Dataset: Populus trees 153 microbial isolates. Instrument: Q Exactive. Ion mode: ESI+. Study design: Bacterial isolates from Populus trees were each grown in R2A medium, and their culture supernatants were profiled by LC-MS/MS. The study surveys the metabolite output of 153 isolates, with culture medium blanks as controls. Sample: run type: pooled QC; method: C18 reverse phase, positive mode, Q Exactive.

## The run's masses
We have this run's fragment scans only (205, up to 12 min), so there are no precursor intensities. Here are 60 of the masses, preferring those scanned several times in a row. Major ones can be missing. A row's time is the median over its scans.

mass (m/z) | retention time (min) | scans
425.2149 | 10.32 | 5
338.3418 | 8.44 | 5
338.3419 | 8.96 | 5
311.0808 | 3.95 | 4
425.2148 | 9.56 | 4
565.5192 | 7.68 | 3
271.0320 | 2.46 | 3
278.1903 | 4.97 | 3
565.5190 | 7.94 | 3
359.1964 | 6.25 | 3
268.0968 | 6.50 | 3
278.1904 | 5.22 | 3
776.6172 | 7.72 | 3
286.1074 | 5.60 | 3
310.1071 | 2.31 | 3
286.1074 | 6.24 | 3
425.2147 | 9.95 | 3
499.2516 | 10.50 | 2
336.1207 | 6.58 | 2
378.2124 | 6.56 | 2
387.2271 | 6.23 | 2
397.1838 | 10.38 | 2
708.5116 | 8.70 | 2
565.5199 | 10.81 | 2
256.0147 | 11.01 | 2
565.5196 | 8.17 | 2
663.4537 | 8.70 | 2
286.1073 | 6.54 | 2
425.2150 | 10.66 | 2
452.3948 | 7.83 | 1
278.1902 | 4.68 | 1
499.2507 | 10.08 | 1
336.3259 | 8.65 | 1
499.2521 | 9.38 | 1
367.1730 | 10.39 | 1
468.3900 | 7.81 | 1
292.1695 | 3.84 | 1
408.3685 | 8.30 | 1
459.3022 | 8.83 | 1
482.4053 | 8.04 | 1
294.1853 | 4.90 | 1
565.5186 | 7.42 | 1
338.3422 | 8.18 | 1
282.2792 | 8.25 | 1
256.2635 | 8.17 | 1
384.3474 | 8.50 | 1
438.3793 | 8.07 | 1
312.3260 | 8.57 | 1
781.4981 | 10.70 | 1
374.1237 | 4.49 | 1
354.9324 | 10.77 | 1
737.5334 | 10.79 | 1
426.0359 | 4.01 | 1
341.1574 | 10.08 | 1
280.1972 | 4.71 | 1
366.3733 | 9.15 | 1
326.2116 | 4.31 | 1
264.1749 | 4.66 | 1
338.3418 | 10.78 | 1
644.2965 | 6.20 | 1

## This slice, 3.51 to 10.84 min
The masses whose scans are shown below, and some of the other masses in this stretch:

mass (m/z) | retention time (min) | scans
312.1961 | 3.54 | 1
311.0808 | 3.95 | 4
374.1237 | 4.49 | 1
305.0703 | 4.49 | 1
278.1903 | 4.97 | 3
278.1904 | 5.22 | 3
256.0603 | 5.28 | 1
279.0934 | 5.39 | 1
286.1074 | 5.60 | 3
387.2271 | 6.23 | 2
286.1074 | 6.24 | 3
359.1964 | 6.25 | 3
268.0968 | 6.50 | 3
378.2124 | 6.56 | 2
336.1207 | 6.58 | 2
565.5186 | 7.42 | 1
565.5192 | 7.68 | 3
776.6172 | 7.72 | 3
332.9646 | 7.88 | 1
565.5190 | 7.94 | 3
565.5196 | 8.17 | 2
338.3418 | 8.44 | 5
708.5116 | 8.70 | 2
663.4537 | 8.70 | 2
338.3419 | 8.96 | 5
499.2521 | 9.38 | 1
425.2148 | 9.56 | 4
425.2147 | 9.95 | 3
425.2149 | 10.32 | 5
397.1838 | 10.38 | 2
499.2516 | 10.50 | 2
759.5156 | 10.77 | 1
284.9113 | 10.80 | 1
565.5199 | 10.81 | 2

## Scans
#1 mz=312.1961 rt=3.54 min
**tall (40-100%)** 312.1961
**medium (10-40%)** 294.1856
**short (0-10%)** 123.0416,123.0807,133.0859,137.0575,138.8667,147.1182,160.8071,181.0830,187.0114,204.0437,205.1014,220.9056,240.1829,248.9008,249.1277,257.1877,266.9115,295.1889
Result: Likely formula C20H25NO2 ([M+H]+, ion C20H26NO2+). (p = 0.89).
Peaks:
- 312.1961 = C20H26NO2+ (precursor)
- 294.1856 = C20H24NO+ loss of H2O
- 249.1277 = C18H17O+
- 123.0807 = C8H11O+

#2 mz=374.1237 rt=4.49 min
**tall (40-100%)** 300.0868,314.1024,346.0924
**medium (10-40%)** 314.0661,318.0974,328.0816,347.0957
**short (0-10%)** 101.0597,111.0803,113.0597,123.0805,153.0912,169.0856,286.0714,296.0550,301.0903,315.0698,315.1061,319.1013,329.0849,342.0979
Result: Tentative composition C19H20NO7+. (p = 0.82).
Peaks:
- 346.0924 = C17H16NO7+ loss of C2H4
- 328.0816 = C17H14NO6+ loss of C2H6O
- 318.0974 = C16H16NO6+ loss of C3H4O
- 314.1024 = C17H16NO5+ loss of C2H4O2
- 314.0661 = C16H12NO6+ loss of C3H8O
- 300.0868 = C16H14NO5+ loss of C3H6O2
- 286.0714 = C15H12NO5+ loss of C4H8O2

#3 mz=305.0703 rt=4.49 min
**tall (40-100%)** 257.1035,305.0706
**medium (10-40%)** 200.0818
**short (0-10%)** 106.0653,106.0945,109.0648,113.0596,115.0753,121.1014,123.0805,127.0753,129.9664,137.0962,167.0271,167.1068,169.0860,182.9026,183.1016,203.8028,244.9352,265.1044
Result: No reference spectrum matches. Ranked ion formulas (unconfirmed): C13H13N4O3S+, score 0.46. Fragments with one fitting formula: 137.0962 C9H13O+, 127.0753 C7H11O2+, 123.0805 C8H11O+, 121.1014 C9H13+, 115.0753 C6H11O2+, 113.0596 C6H9O2+, 109.0648 C7H9O+, 106.0653 C7H8N+.

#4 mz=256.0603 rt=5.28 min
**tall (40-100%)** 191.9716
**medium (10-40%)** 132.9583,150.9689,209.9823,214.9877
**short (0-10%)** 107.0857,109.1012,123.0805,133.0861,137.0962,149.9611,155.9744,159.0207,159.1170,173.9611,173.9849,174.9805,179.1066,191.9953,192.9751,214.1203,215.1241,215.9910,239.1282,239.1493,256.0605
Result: Reads as inorganic or metal-containing ion. (p = 0.80)

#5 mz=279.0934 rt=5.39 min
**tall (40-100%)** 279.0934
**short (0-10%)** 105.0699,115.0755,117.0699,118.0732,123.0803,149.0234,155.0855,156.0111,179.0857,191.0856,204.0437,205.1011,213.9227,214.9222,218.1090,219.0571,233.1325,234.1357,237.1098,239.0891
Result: Tentative composition C18H16OP+.

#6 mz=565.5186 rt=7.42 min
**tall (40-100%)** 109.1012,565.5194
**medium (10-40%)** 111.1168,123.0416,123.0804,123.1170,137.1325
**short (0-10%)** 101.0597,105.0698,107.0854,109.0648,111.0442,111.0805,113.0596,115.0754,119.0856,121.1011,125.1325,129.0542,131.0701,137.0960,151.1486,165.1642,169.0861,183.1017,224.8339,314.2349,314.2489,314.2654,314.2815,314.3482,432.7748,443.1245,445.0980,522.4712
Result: Tentative composition C36H69O4+. A better scan would help confirm this. (p = 0.72).
Peaks:
- 565.5194 = C36H69O4+ (precursor)
- 183.1017 = C10H15O3+
- 169.0861 = C9H13O3+
- 165.1642 = C12H21+
- 151.1486 = C11H19+
- 137.1325 = C10H17+
- 137.0960 = C9H13O+
- 131.0701 = C6H11O3+
- 129.0542 = C6H9O3+
- 125.1325 = C9H17+
- 123.1170 = C9H15+
- 123.0804 = C8H11O+
- 121.1011 = C9H13+
- 119.0856 = C9H11+
- 115.0754 = C6H11O2+
- 113.0596 = C6H9O2+
- 111.1168 = C8H15+
- 111.0805 = C7H11O+
- 111.0442 = C6H7O2+
- 109.1012 = C8H13+
- 109.0648 = C7H9O+
- 107.0854 = C8H11+
- 105.0698 = C8H9+
- 101.0597 = C5H9O2+

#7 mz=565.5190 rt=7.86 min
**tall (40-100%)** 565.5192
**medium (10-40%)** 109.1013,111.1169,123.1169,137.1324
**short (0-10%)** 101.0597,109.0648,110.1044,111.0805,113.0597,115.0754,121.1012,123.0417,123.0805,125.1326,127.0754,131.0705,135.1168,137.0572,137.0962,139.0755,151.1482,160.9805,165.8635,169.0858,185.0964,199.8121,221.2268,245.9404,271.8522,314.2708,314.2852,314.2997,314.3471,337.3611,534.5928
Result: Tentative composition C36H69O4+. A better scan would help confirm this. (p = 0.70).
Peaks:
- 565.5192 = C36H69O4+ (precursor)
- 221.2268 = C16H29+
- 169.0858 = C9H13O3+
- 151.1482 = C11H19+
- 139.0755 = C8H11O2+
- 137.1324 = C10H17+
- 137.0962 = C9H13O+
- 135.1168 = C10H15+
- 131.0705 = C6H11O3+
- 127.0754 = C7H11O2+
- 125.1326 = C9H17+
- 123.1169 = C9H15+
- 123.0805 = C8H11O+
- 121.1012 = C9H13+
- 115.0754 = C6H11O2+
- 113.0597 = C6H9O2+
- 111.1169 = C8H15+
- 111.0805 = C7H11O+
- 109.1013 = C8H13+
- 109.0648 = C7H9O+
- 101.0597 = C5H9O2+

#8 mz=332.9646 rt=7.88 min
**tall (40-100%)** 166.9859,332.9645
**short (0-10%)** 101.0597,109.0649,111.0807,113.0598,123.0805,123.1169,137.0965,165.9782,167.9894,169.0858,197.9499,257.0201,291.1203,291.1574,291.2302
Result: Possibly a dimer of the ion at 166.9859. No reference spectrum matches. Ranked ion formulas (unconfirmed): C10H6FN2O6S2+, score 0.67. If right, neutral C10H5FN2O6S2, [M+H]+.

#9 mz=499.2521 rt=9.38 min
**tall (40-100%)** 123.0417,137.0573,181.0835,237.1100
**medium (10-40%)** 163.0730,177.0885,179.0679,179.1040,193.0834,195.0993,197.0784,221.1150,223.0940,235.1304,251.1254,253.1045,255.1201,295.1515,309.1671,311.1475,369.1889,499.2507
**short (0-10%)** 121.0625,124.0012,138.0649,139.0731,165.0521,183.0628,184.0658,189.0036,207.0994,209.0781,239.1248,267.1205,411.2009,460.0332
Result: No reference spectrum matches. Ranked ion formulas (unconfirmed): C23H40NaO10+, score 0.31.

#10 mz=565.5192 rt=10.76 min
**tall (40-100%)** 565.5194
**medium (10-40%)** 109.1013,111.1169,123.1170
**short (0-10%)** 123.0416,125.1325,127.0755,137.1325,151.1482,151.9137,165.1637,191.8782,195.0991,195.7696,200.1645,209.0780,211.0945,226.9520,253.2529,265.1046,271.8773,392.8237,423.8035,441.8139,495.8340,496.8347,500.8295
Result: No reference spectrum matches. Ranked ion formulas (unconfirmed): C36H69O4+, score 0.58. If right, neutral C36H68O4, [M+H]+. Under C36H69O4+: fragment formulas: 253.2529 C17H33O+, 165.1637 C12H21+, 151.1482 C11H19+, 137.1325 C10H17+, 127.0755 C7H11O2+, 125.1325 C9H17+, 123.1170 C9H15+, 111.1169 C8H15+, 109.1013 C8H13+.

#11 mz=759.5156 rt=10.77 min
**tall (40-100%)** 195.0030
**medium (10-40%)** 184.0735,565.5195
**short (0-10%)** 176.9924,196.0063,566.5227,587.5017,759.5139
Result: Tentative composition C39H77NaO10P+.
Peaks:
- 759.5139 = C39H77NaO10P+ (precursor)
- 565.5195 = C36H69O4+
- 195.0030 = C3H9NaO6P+

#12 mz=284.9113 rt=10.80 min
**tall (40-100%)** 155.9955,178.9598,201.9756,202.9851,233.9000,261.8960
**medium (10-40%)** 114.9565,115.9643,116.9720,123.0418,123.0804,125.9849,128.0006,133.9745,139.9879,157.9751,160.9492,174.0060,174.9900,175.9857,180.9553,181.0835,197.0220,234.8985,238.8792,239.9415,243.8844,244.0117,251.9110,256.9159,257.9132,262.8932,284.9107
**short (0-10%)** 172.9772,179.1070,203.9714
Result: Reads as inorganic or metal-containing ion. (p = 0.80)

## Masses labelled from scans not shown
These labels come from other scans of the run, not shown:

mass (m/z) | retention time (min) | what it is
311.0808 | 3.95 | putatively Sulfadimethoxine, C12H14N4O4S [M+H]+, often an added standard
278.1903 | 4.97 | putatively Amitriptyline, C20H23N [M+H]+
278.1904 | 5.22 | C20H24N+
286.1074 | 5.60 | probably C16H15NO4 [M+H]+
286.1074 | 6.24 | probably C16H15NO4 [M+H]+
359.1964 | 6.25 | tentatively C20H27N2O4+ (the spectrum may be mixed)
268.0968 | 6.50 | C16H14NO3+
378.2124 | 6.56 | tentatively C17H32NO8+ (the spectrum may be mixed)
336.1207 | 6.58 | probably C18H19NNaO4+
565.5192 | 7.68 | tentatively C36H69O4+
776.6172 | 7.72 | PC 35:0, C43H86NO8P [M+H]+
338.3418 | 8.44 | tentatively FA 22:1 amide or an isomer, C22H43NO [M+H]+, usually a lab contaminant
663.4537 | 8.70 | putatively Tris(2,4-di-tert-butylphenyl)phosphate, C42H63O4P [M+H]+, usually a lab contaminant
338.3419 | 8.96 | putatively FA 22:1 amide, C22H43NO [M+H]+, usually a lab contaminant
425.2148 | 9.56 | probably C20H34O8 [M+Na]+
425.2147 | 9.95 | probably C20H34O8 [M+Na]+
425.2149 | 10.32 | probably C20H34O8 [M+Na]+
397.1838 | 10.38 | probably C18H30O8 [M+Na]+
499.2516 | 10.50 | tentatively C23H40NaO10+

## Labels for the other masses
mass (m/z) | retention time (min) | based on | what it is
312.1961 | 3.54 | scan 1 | probably C20H25NO2 [M+H]+
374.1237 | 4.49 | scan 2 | tentatively C19H20NO7+
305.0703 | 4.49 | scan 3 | unlabelled
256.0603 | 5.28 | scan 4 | probably an inorganic or metal-containing ion
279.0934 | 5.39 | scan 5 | tentatively C18H16OP+
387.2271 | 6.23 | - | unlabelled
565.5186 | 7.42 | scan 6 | tentatively C36H69O4+
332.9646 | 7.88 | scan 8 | unlabelled
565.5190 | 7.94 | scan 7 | tentatively C36H69O4+
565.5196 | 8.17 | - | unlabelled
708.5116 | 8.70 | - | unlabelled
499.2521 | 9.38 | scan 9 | unlabelled
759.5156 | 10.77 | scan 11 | tentatively C39H77NaO10P+
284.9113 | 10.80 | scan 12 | probably an inorganic or metal-containing ion
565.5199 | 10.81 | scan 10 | unlabelled